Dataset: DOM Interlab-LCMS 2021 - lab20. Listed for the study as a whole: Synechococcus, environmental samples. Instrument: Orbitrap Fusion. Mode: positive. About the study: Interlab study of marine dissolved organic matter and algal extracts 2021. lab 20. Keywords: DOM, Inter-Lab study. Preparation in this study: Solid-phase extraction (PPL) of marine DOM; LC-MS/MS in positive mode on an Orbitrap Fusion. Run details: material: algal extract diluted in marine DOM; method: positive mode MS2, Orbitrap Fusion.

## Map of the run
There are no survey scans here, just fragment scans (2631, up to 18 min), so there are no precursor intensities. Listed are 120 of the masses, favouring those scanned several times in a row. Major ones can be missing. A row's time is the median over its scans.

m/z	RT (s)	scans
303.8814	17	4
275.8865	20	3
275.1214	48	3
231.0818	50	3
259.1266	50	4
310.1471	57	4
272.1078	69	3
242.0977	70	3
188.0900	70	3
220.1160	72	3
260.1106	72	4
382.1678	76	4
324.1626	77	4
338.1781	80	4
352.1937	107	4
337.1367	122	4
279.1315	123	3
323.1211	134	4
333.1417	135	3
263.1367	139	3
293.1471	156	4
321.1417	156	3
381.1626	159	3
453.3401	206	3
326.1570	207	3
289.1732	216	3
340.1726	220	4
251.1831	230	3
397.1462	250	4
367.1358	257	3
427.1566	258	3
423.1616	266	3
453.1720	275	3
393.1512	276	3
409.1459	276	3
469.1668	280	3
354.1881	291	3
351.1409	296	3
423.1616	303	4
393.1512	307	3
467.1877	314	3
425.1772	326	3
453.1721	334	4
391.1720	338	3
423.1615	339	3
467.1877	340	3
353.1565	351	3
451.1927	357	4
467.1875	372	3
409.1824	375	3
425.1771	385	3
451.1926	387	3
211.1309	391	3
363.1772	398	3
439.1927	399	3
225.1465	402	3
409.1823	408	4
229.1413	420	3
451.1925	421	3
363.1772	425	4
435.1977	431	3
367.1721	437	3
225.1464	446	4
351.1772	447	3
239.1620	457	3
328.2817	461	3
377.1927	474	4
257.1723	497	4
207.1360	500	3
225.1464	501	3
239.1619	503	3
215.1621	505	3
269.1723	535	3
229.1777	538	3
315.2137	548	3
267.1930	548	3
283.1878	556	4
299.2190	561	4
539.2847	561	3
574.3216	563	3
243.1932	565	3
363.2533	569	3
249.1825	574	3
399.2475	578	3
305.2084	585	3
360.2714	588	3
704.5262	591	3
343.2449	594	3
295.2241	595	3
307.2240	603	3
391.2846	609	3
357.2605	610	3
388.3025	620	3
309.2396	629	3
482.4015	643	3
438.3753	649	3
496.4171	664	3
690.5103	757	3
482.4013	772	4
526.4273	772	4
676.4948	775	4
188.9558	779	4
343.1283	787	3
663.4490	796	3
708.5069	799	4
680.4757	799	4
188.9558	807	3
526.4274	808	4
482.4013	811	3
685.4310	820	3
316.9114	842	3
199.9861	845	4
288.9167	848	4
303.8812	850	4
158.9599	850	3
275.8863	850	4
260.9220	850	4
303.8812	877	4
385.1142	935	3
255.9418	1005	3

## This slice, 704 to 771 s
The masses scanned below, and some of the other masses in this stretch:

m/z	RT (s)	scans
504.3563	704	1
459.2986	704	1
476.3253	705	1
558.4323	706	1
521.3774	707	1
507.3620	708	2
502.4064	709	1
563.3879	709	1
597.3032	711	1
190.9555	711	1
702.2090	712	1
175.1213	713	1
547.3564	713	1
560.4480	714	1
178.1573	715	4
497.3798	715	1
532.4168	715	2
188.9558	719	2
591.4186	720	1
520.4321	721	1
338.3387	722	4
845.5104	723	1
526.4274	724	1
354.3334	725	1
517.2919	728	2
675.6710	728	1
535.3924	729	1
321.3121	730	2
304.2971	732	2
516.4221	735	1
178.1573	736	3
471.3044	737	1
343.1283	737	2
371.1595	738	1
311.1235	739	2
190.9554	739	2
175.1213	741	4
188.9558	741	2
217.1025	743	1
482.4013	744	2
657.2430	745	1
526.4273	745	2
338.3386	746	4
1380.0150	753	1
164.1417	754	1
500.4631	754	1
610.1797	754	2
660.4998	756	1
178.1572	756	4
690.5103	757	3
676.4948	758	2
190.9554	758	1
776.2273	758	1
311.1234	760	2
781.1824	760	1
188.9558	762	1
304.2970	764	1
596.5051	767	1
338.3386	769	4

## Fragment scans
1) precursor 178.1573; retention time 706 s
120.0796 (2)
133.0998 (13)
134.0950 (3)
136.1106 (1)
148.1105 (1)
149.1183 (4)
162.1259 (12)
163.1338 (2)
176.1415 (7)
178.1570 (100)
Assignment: Likely formula C12H19N ([M+H]+, ion C12H20N+). Estimated probability 0.97. Likely class: Benzene and substituted derivatives.
Annotated peaks: 120.0796 C8H10N+ loss of C4H10 | 133.0998 C10H13+ loss of C2H7N | 134.0950 C9H12N+ loss of C3H8 | 136.1106 C9H14N+ loss of C3H6 | 148.1105 C10H14N+ loss of C2H6 | 149.1183 C10H15N+• | 162.1259 C11H16N+ loss of CH4 | 163.1338 C11H17N+• | 178.1570 C12H20N+ precursor
Ranked candidates for C12H19N [M+H]+: 2,6-Diisopropylaniline, CC(C)c1cccc(C(C)C)c1N, p=0.30 | something else, p=0.70

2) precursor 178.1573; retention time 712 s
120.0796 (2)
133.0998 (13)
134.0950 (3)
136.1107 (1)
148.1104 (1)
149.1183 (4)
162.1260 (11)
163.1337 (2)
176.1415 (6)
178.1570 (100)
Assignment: Likely formula C12H19N ([M+H]+, ion C12H20N+). Estimated probability 0.97. Likely class: Benzene and substituted derivatives.
Annotated peaks: 120.0796 C8H10N+ loss of C4H10 | 133.0998 C10H13+ loss of C2H7N | 134.0950 C9H12N+ loss of C3H8 | 136.1107 C9H14N+ loss of C3H6 | 148.1104 C10H14N+ loss of C2H6 | 149.1183 C10H15N+• | 162.1260 C11H16N+ loss of CH4 | 163.1337 C11H17N+• | 178.1570 C12H20N+ precursor
Ranked candidates for C12H19N [M+H]+: 2,6-Diisopropylaniline, CC(C)c1cccc(C(C)C)c1N, p=0.30 | something else, p=0.70

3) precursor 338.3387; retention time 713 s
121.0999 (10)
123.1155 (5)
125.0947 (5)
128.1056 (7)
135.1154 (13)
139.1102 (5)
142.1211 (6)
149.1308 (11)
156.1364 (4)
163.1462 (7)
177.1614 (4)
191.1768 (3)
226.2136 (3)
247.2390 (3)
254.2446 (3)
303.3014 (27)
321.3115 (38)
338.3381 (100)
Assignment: [M+H]+ of C22H43NO. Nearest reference: FA 22:1 amide; the fit is partial. Belongs to fatty acid amide.
Annotated peaks: 121.0999 C9H13+ | 123.1155 C9H15+ | 128.1056 C7H14NO+ | 135.1154 C10H15+ | 139.1102 C9H15O+ | 142.1211 C8H16NO+ | 149.1308 C11H17+ | 156.1364 C9H18NO+ | 163.1462 C12H19+ | 177.1614 C13H21+ | 226.2136 C14H28NO+ | 254.2446 C16H32NO+ loss of C6H12 | 303.3014 C22H39+ loss of H2O + NH3 | 321.3115 C22H41O+ loss of NH3 | 338.3381 C22H44NO+ precursor

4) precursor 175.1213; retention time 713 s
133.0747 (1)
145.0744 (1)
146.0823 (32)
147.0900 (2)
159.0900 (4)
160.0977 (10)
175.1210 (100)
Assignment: Likely formula C11H14N2 ([M+H]+, ion C11H15N2+). Estimated probability 0.91.
Annotated peaks: 146.0823 C9H10N2+• | 147.0900 C9H11N2+ loss of C2H4 | 159.0900 C10H11N2+ loss of CH4 | 160.0977 C10H12N2+• | 175.1210 C11H15N2+ precursor
Ranked candidates: 6-methyl-2-propyl-1H-benzimidazole, CCCc1nc2ccc(C)cc2[nH]1 as [M+H]+, p=0.19 | 1-ethyl-2,3-dimethylbenzimidazol-3-ium, CCn1c(C)[n+](C)c2ccccc21 as [M]+, p=0.03 | something else, p=0.78

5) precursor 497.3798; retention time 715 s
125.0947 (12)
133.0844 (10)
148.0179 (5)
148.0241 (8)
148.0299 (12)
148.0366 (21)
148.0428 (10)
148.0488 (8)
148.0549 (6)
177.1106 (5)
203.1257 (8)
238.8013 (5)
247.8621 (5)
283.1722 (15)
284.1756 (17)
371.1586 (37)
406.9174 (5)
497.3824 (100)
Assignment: Low-mass fragments fit 133.0844 C6H13O3+, 125.0947 C8H13O+. Possible markers: 133.0844 (polyethylene glycol unit).

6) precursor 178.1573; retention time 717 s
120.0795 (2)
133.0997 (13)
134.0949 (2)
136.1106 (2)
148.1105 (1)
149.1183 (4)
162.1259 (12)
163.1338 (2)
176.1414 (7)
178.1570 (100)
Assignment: Likely formula C12H19N ([M+H]+, ion C12H20N+). Estimated probability 0.97. Likely class: Benzene and substituted derivatives.
Annotated peaks: 120.0795 C8H10N+ loss of C4H10 | 133.0997 C10H13+ loss of C2H7N | 134.0949 C9H12N+ loss of C3H8 | 136.1106 C9H14N+ loss of C3H6 | 148.1105 C10H14N+ loss of C2H6 | 149.1183 C10H15N+• | 162.1259 C11H16N+ loss of CH4 | 163.1338 C11H17N+• | 178.1570 C12H20N+ precursor
Ranked candidates for C12H19N [M+H]+: 2,6-Diisopropylaniline, CC(C)c1cccc(C(C)C)c1N, p=0.30 | something else, p=0.70

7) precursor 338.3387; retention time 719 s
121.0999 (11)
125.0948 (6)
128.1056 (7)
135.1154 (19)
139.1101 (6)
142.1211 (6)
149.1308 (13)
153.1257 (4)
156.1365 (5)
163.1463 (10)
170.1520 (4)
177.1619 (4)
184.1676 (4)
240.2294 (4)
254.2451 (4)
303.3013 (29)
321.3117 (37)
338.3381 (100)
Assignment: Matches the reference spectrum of FA 22:1 amide: C22H43NO, ion [M+H]+. Belongs to fatty acid amide.
Annotated peaks: 121.0999 C9H13+ | 128.1056 C7H14NO+ | 135.1154 C10H15+ | 139.1101 C9H15O+ | 142.1211 C8H16NO+ | 149.1308 C11H17+ | 153.1257 C10H17O+ | 156.1365 C9H18NO+ | 163.1463 C12H19+ | 170.1520 C10H20NO+ | 177.1619 C13H21+ | 184.1676 C11H22NO+ | 240.2294 C15H30NO+ loss of C7H14 | 254.2451 C16H32NO+ loss of C6H12 | 303.3013 C22H39+ loss of H2O + NH3 | 321.3117 C22H41O+ loss of NH3 | 338.3381 C22H44NO+ precursor

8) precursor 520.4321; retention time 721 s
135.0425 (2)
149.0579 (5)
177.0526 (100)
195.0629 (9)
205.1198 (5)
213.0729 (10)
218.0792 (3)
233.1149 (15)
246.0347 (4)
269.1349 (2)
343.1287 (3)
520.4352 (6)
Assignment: Likely formula C32H54O4 ([M+NH4]+, ion C32H58NO4+). Estimated probability 0.93.
Annotated peaks: 149.0579 C9H9O2+ | 177.0526 C10H9O3+ | 195.0629 C10H11O4+ | 205.1198 C13H17O2+ | 233.1149 C14H17O3+ | 520.4352 C32H58NO4+ precursor

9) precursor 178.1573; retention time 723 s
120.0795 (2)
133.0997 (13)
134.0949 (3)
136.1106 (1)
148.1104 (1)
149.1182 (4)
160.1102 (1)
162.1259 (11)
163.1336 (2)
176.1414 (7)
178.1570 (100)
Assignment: Likely formula C12H19N ([M+H]+, ion C12H20N+). Estimated probability 0.97. Likely class: Benzene and substituted derivatives.
Annotated peaks: 120.0795 C8H10N+ loss of C4H10 | 133.0997 C10H13+ loss of C2H7N | 134.0949 C9H12N+ loss of C3H8 | 136.1106 C9H14N+ loss of C3H6 | 148.1104 C10H14N+ loss of C2H6 | 149.1182 C10H15N+• | 162.1259 C11H16N+ loss of CH4 | 163.1336 C11H17N+• | 178.1570 C12H20N+ precursor
Ranked candidates for C12H19N [M+H]+: 2,6-Diisopropylaniline, CC(C)c1cccc(C(C)C)c1N, p=0.30 | something else, p=0.70

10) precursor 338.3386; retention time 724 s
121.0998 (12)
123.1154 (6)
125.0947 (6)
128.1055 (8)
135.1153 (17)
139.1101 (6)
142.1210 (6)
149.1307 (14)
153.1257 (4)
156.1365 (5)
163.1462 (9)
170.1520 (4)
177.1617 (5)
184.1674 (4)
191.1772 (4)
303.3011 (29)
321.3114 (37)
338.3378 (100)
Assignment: Lipid FA 22:1 amide (C22H43NO, [M+H]+), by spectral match. (fatty acid amide).
Annotated peaks: 121.0998 C9H13+ | 123.1154 C9H15+ | 128.1055 C7H14NO+ | 135.1153 C10H15+ | 139.1101 C9H15O+ | 142.1210 C8H16NO+ | 149.1307 C11H17+ | 153.1257 C10H17O+ | 156.1365 C9H18NO+ | 163.1462 C12H19+ | 170.1520 C10H20NO+ | 177.1617 C13H21+ | 184.1674 C11H22NO+ | 303.3011 C22H39+ loss of H2O + NH3 | 321.3114 C22H41O+ loss of NH3 | 338.3378 C22H44NO+ precursor

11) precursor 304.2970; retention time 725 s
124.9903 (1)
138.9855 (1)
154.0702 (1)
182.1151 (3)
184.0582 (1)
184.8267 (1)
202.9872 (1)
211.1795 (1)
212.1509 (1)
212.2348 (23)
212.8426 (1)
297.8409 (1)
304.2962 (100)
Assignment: Composition C21H38N+; not identified further. Estimated probability 0.91. Likely class: Benzene and substituted derivatives.
Annotated peaks: 212.2348 C14H30N+ loss of C7H8 | 304.2962 C21H38N+ precursor

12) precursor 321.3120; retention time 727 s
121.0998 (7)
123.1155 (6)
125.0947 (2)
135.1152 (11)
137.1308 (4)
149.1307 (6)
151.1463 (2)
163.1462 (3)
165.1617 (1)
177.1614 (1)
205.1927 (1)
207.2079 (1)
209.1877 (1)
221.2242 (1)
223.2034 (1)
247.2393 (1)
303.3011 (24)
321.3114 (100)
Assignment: Composition C22H41O+; not identified further. Estimated probability 1.00. Likely class: Fatty Acyls.
Annotated peaks: 121.0998 C9H13+ | 123.1155 C9H15+ | 125.0947 C8H13O+ | 135.1152 C10H15+ | 137.1308 C10H17+ | 149.1307 C11H17+ | 151.1463 C11H19+ | 163.1462 C12H19+ | 165.1617 C12H21+ | 177.1614 C13H21+ | 205.1927 C15H25+ | 207.2079 C15H27+ | 221.2242 C16H29+ | 247.2393 C18H31+ loss of C4H10O | 303.3011 C22H39+ loss of H2O | 321.3114 C22H41O+ precursor

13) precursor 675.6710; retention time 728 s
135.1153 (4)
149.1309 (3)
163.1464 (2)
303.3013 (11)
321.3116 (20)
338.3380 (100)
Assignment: Composition C44H87N2O2+; not identified further. Estimated probability 0.98.
Annotated peaks: 303.3013 C22H39+ | 321.3116 C22H41O+ | 338.3380 C22H44NO+

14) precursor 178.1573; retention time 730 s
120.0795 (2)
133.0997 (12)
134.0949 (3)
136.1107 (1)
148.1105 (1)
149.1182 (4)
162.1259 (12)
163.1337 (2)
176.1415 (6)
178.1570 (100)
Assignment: Likely formula C12H19N ([M+H]+, ion C12H20N+). Estimated probability 0.97. Likely class: Benzene and substituted derivatives.
Annotated peaks: 120.0795 C8H10N+ loss of C4H10 | 133.0997 C10H13+ loss of C2H7N | 134.0949 C9H12N+ loss of C3H8 | 136.1107 C9H14N+ loss of C3H6 | 148.1105 C10H14N+ loss of C2H6 | 149.1182 C10H15N+• | 162.1259 C11H16N+ loss of CH4 | 163.1337 C11H17N+• | 178.1570 C12H20N+ precursor
Ranked candidates for C12H19N [M+H]+: 2,6-Diisopropylaniline, CC(C)c1cccc(C(C)C)c1N, p=0.30 | something else, p=0.70

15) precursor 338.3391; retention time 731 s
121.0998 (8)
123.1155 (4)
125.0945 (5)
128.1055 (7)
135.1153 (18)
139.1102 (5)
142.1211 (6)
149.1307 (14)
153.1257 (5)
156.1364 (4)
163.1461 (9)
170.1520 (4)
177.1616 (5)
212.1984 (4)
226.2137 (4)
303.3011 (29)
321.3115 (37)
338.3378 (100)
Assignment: FA 22:1 amide, C22H43NO, [M+H]+ (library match). Class: fatty acid amide.
Annotated peaks: 121.0998 C9H13+ | 123.1155 C9H15+ | 128.1055 C7H14NO+ | 135.1153 C10H15+ | 139.1102 C9H15O+ | 142.1211 C8H16NO+ | 149.1307 C11H17+ | 153.1257 C10H17O+ | 156.1364 C9H18NO+ | 163.1461 C12H19+ | 170.1520 C10H20NO+ | 177.1616 C13H21+ | 212.1984 C13H26NO+ | 226.2137 C14H28NO+ | 303.3011 C22H39+ loss of H2O + NH3 | 321.3115 C22H41O+ loss of NH3 | 338.3378 C22H44NO+ precursor

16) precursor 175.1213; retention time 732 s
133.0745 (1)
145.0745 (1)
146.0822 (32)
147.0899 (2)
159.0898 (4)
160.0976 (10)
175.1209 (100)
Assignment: Likely formula C11H14N2 ([M+H]+, ion C11H15N2+). Estimated probability 0.91.
Annotated peaks: 146.0822 C9H10N2+• | 147.0899 C9H11N2+ loss of C2H4 | 159.0898 C10H11N2+ loss of CH4 | 160.0976 C10H12N2+• | 175.1209 C11H15N2+ precursor
Ranked candidates: 6-methyl-2-propyl-1H-benzimidazole, CCCc1nc2ccc(C)cc2[nH]1 as [M+H]+, p=0.19 | 1-ethyl-2,3-dimethylbenzimidazol-3-ium, CCn1c(C)[n+](C)c2ccccc21 as [M]+, p=0.03 | something else, p=0.78

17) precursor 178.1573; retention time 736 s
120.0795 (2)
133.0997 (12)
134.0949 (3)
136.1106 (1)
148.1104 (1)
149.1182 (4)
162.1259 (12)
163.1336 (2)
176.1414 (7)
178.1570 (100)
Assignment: Likely formula C12H19N ([M+H]+, ion C12H20N+). Estimated probability 0.97. Likely class: Benzene and substituted derivatives.
Annotated peaks: 120.0795 C8H10N+ loss of C4H10 | 133.0997 C10H13+ loss of C2H7N | 134.0949 C9H12N+ loss of C3H8 | 136.1106 C9H14N+ loss of C3H6 | 148.1104 C10H14N+ loss of C2H6 | 149.1182 C10H15N+• | 162.1259 C11H16N+ loss of CH4 | 163.1336 C11H17N+• | 178.1570 C12H20N+ precursor
Ranked candidates for C12H19N [M+H]+: 2,6-Diisopropylaniline, CC(C)c1cccc(C(C)C)c1N, p=0.30 | something else, p=0.70

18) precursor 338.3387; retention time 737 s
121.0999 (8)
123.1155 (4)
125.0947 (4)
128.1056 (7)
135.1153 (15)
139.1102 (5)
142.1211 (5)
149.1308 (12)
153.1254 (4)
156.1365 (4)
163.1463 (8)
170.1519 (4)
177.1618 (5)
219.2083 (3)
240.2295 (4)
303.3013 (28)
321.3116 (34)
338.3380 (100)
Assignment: [M+H]+ of FA 22:1 amide, C22H43NO; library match, given at the level the spectrum supports. Class: fatty acid amide.
Annotated peaks: 121.0999 C9H13+ | 123.1155 C9H15+ | 128.1056 C7H14NO+ | 135.1153 C10H15+ | 139.1102 C9H15O+ | 142.1211 C8H16NO+ | 149.1308 C11H17+ | 153.1254 C10H17O+ | 156.1365 C9H18NO+ | 163.1463 C12H19+ | 170.1519 C10H20NO+ | 177.1618 C13H21+ | 240.2295 C15H30NO+ loss of C7H14 | 303.3013 C22H39+ loss of H2O + NH3 | 321.3116 C22H41O+ loss of NH3 | 338.3380 C22H44NO+ precursor

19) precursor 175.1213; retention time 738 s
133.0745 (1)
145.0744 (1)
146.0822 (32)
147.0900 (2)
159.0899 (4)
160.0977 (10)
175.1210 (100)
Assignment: Likely formula C11H14N2 ([M+H]+, ion C11H15N2+). Estimated probability 0.91.
Annotated peaks: 146.0822 C9H10N2+• | 147.0900 C9H11N2+ loss of C2H4 | 159.0899 C10H11N2+ loss of CH4 | 160.0977 C10H12N2+• | 175.1210 C11H15N2+ precursor
Ranked candidates: 6-methyl-2-propyl-1H-benzimidazole, CCCc1nc2ccc(C)cc2[nH]1 as [M+H]+, p=0.19 | 1-ethyl-2,3-dimethylbenzimidazol-3-ium, CCn1c(C)[n+](C)c2ccccc21 as [M]+, p=0.03 | something else, p=0.78

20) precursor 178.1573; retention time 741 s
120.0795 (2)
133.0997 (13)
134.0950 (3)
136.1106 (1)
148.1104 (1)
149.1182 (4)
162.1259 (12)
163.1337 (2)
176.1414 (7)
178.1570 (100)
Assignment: Likely formula C12H19N ([M+H]+, ion C12H20N+). Estimated probability 0.97. Likely class: Benzene and substituted derivatives.
Annotated peaks: 120.0795 C8H10N+ loss of C4H10 | 133.0997 C10H13+ loss of C2H7N | 134.0950 C9H12N+ loss of C3H8 | 136.1106 C9H14N+ loss of C3H6 | 148.1104 C10H14N+ loss of C2H6 | 149.1182 C10H15N+• | 162.1259 C11H16N+ loss of CH4 | 163.1337 C11H17N+• | 178.1570 C12H20N+ precursor
Ranked candidates for C12H19N [M+H]+: 2,6-Diisopropylaniline, CC(C)c1cccc(C(C)C)c1N, p=0.30 | something else, p=0.70

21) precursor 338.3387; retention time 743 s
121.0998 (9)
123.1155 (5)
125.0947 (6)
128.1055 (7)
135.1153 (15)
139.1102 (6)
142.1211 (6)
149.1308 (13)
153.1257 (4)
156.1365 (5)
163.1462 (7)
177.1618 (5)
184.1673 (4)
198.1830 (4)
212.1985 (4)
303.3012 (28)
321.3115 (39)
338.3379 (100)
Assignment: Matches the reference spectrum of FA 22:1 amide: C22H43NO, ion [M+H]+. (fatty acid amide).
Annotated peaks: 121.0998 C9H13+ | 123.1155 C9H15+ | 128.1055 C7H14NO+ | 135.1153 C10H15+ | 139.1102 C9H15O+ | 142.1211 C8H16NO+ | 149.1308 C11H17+ | 153.1257 C10H17O+ | 156.1365 C9H18NO+ | 163.1462 C12H19+ | 177.1618 C13H21+ | 184.1673 C11H22NO+ | 198.1830 C12H24NO+ | 212.1985 C13H26NO+ | 303.3012 C22H39+ loss of H2O + NH3 | 321.3115 C22H41O+ loss of NH3 | 338.3379 C22H44NO+ precursor

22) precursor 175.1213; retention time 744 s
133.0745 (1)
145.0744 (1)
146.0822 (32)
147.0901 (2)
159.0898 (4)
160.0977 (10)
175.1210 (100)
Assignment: Likely formula C11H14N2 ([M+H]+, ion C11H15N2+). Estimated probability 0.91.
Annotated peaks: 146.0822 C9H10N2+• | 147.0901 C9H11N2+ loss of C2H4 | 159.0898 C10H11N2+ loss of CH4 | 160.0977 C10H12N2+• | 175.1210 C11H15N2+ precursor
Ranked candidates: 6-methyl-2-propyl-1H-benzimidazole, CCCc1nc2ccc(C)cc2[nH]1 as [M+H]+, p=0.19 | 1-ethyl-2,3-dimethylbenzimidazol-3-ium, CCn1c(C)[n+](C)c2ccccc21 as [M]+, p=0.03 | something else, p=0.78

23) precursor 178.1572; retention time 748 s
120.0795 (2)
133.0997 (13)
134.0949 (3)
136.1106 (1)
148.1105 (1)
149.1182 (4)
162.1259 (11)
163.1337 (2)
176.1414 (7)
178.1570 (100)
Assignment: Likely formula C12H19N ([M+H]+, ion C12H20N+). Estimated probability 0.97. Likely class: Benzene and substituted derivatives.
Annotated peaks: 120.0795 C8H10N+ loss of C4H10 | 133.0997 C10H13+ loss of C2H7N | 134.0949 C9H12N+ loss of C3H8 | 136.1106 C9H14N+ loss of C3H6 | 148.1105 C10H14N+ loss of C2H6 | 149.1182 C10H15N+• | 162.1259 C11H16N+ loss of CH4 | 163.1337 C11H17N+• | 178.1570 C12H20N+ precursor
Ranked candidates for C12H19N [M+H]+: 2,6-Diisopropylaniline, CC(C)c1cccc(C(C)C)c1N, p=0.30 | something else, p=0.70

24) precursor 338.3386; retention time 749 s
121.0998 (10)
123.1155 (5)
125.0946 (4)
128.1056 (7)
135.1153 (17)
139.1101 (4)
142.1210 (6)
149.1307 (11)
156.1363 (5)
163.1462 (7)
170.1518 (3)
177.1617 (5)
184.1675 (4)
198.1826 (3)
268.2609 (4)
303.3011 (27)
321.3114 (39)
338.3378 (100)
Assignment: [M+H]+ of FA 22:1 amide, C22H43NO; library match, given at the level the spectrum supports. (fatty acid amide).
Annotated peaks: 121.0998 C9H13+ | 123.1155 C9H15+ | 128.1056 C7H14NO+ | 135.1153 C10H15+ | 139.1101 C9H15O+ | 142.1210 C8H16NO+ | 149.1307 C11H17+ | 156.1363 C9H18NO+ | 163.1462 C12H19+ | 170.1518 C10H20NO+ | 177.1617 C13H21+ | 184.1675 C11H22NO+ | 198.1826 C12H24NO+ | 268.2609 C17H34NO+ loss of C5H10 | 303.3011 C22H39+ loss of H2O + NH3 | 321.3114 C22H41O+ loss of NH3 | 338.3378 C22H44NO+ precursor

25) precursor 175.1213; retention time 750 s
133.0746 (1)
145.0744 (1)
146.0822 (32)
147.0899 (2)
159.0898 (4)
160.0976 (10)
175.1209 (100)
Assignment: Likely formula C11H14N2 ([M+H]+, ion C11H15N2+). Estimated probability 0.91.
Annotated peaks: 146.0822 C9H10N2+• | 147.0899 C9H11N2+ loss of C2H4 | 159.0898 C10H11N2+ loss of CH4 | 160.0976 C10H12N2+• | 175.1209 C11H15N2+ precursor
Ranked candidates: 6-methyl-2-propyl-1H-benzimidazole, CCCc1nc2ccc(C)cc2[nH]1 as [M+H]+, p=0.19 | 1-ethyl-2,3-dimethylbenzimidazol-3-ium, CCn1c(C)[n+](C)c2ccccc21 as [M]+, p=0.03 | something else, p=0.78

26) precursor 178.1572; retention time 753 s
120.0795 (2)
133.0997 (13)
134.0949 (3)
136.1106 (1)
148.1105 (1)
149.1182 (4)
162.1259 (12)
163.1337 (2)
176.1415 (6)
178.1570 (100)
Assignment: Likely formula C12H19N ([M+H]+, ion C12H20N+). Estimated probability 0.97. Likely class: Benzene and substituted derivatives.
Annotated peaks: 120.0795 C8H10N+ loss of C4H10 | 133.0997 C10H13+ loss of C2H7N | 134.0949 C9H12N+ loss of C3H8 | 136.1106 C9H14N+ loss of C3H6 | 148.1105 C10H14N+ loss of C2H6 | 149.1182 C10H15N+• | 162.1259 C11H16N+ loss of CH4 | 163.1337 C11H17N+• | 178.1570 C12H20N+ precursor
Ranked candidates for C12H19N [M+H]+: 2,6-Diisopropylaniline, CC(C)c1cccc(C(C)C)c1N, p=0.30 | something else, p=0.70

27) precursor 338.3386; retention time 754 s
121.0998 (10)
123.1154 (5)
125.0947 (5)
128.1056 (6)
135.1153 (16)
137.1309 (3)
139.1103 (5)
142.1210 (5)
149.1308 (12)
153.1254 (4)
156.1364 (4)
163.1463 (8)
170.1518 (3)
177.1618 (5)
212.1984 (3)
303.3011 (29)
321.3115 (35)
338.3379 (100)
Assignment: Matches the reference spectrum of FA 22:1 amide: C22H43NO, ion [M+H]+. Class: fatty acid amide.
Annotated peaks: 121.0998 C9H13+ | 123.1154 C9H15+ | 128.1056 C7H14NO+ | 135.1153 C10H15+ | 137.1309 C10H17+ | 139.1103 C9H15O+ | 142.1210 C8H16NO+ | 149.1308 C11H17+ | 153.1254 C10H17O+ | 156.1364 C9H18NO+ | 163.1463 C12H19+ | 170.1518 C10H20NO+ | 177.1618 C13H21+ | 212.1984 C13H26NO+ | 303.3011 C22H39+ loss of H2O + NH3 | 321.3115 C22H41O+ loss of NH3 | 338.3379 C22H44NO+ precursor

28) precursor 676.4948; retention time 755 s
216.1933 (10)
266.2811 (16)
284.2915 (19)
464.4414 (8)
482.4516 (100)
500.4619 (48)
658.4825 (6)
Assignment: Likely formula C36H69NO10 ([M+H]+, ion C36H70NO10+). Estimated probability 0.95.
Annotated peaks: 216.1933 C12H26NO2+ | 266.2811 C18H36N+ | 284.2915 C18H38NO+ | 464.4414 C30H58NO2+ | 482.4516 C30H60NO3+ | 500.4619 C30H62NO4+ | 658.4825 C36H68NO9+ loss of H2O
Ranked candidates for C36H69NO10 [M+H]+: CCCCCCCCCCCCCCCC(O)C(COC1OC(C(=O)O)C(O)C(O)C1O)NC(=O)C(O)CCCCCCCCCC (in silico), p=0.19 | something else, p=0.81

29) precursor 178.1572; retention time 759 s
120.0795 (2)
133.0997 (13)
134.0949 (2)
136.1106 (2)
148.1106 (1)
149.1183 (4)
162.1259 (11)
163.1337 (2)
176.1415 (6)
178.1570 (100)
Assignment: Likely formula C12H19N ([M+H]+, ion C12H20N+). Estimated probability 0.97. Likely class: Benzene and substituted derivatives.
Annotated peaks: 120.0795 C8H10N+ loss of C4H10 | 133.0997 C10H13+ loss of C2H7N | 134.0949 C9H12N+ loss of C3H8 | 136.1106 C9H14N+ loss of C3H6 | 148.1106 C10H14N+ loss of C2H6 | 149.1183 C10H15N+• | 162.1259 C11H16N+ loss of CH4 | 163.1337 C11H17N+• | 178.1570 C12H20N+ precursor
Ranked candidates for C12H19N [M+H]+: 2,6-Diisopropylaniline, CC(C)c1cccc(C(C)C)c1N, p=0.30 | something else, p=0.70

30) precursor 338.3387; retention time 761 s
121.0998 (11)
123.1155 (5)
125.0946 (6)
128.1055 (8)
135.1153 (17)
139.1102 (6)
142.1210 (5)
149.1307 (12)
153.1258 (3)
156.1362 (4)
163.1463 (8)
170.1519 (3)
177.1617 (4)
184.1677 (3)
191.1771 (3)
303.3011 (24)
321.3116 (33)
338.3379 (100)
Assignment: C22H43NO, seen as [M+H]+: FA 22:1 amide. Belongs to fatty acid amide.
Annotated peaks: 121.0998 C9H13+ | 123.1155 C9H15+ | 128.1055 C7H14NO+ | 135.1153 C10H15+ | 139.1102 C9H15O+ | 142.1210 C8H16NO+ | 149.1307 C11H17+ | 153.1258 C10H17O+ | 156.1362 C9H18NO+ | 163.1463 C12H19+ | 170.1519 C10H20NO+ | 177.1617 C13H21+ | 184.1677 C11H22NO+ | 303.3011 C22H39+ loss of H2O + NH3 | 321.3116 C22H41O+ loss of NH3 | 338.3379 C22H44NO+ precursor

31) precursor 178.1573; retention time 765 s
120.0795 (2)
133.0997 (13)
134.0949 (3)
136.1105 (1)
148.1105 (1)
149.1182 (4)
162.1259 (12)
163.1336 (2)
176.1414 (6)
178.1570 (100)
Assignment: Likely formula C12H19N ([M+H]+, ion C12H20N+). Estimated probability 0.97. Likely class: Benzene and substituted derivatives.
Annotated peaks: 120.0795 C8H10N+ loss of C4H10 | 133.0997 C10H13+ loss of C2H7N | 134.0949 C9H12N+ loss of C3H8 | 136.1105 C9H14N+ loss of C3H6 | 148.1105 C10H14N+ loss of C2H6 | 149.1182 C10H15N+• | 162.1259 C11H16N+ loss of CH4 | 163.1336 C11H17N+• | 178.1570 C12H20N+ precursor
Ranked candidates for C12H19N [M+H]+: 2,6-Diisopropylaniline, CC(C)c1cccc(C(C)C)c1N, p=0.30 | something else, p=0.70

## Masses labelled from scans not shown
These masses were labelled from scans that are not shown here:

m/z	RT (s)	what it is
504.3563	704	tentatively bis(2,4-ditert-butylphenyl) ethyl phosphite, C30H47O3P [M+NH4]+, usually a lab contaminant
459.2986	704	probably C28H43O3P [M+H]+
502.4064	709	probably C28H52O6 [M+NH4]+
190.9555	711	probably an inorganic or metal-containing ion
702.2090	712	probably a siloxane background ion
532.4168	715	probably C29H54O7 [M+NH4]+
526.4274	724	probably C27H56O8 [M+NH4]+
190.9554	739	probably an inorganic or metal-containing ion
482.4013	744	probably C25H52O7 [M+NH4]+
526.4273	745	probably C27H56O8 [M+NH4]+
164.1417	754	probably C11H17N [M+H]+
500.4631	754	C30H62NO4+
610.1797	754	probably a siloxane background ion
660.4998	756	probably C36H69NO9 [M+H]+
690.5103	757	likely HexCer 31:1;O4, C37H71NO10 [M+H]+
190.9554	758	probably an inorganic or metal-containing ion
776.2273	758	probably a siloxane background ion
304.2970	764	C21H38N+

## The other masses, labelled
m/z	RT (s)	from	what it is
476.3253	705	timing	probably [M+NH4]+ of the molecule that gives 459.2986 (C28H43O3P)
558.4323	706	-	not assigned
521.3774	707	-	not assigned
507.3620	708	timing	probably [M+Na]+ of the molecule that gives 502.4064 (C28H52O6)
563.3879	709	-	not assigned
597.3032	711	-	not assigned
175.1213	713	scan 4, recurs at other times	probably C11H14N2 [M+H]+ (perhaps background, or a peak's tail)
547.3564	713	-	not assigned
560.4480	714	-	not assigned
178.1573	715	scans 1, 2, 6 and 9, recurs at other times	probably C12H19N [M+H]+ (perhaps background, or a peak's tail)
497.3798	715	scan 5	not assigned
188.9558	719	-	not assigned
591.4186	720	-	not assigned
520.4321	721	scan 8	probably C32H54O4 [M+NH4]+
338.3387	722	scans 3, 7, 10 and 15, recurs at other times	putatively FA 22:1 amide, C22H43NO [M+H]+, usually a lab contaminant (perhaps background, or a peak's tail)
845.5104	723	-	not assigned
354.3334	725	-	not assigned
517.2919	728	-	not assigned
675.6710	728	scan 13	C44H87N2O2+
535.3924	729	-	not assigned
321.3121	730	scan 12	C22H41O+
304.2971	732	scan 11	C21H38N+
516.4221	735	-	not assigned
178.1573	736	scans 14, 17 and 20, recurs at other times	probably C12H19N [M+H]+ (perhaps background, or a peak's tail)
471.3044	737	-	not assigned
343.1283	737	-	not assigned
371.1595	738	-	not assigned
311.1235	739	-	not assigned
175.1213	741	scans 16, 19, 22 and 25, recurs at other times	probably C11H14N2 [M+H]+ (perhaps background, or a peak's tail)
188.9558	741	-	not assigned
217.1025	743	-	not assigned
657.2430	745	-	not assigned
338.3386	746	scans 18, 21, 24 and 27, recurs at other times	putatively FA 22:1 amide, C22H43NO [M+H]+, usually a lab contaminant (perhaps background, or a peak's tail)
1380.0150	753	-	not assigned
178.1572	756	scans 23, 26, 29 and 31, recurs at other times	probably C12H19N [M+H]+ (perhaps background, or a peak's tail)
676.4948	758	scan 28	probably C36H69NO10 [M+H]+
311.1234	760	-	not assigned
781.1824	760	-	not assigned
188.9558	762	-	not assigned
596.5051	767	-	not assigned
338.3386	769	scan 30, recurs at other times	putatively FA 22:1 amide, C22H43NO [M+H]+, usually a lab contaminant (perhaps background, or a peak's tail)

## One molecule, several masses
- At 704 s, 2 masses probably come from one molecule, C28H43O3P: 459.2986 [M+H]+ and 476.3253 [M+NH4]+.
- At 709 s, 2 masses probably come from one molecule, C28H52O6: 502.4064 [M+NH4]+ and 507.3620 [M+Na]+.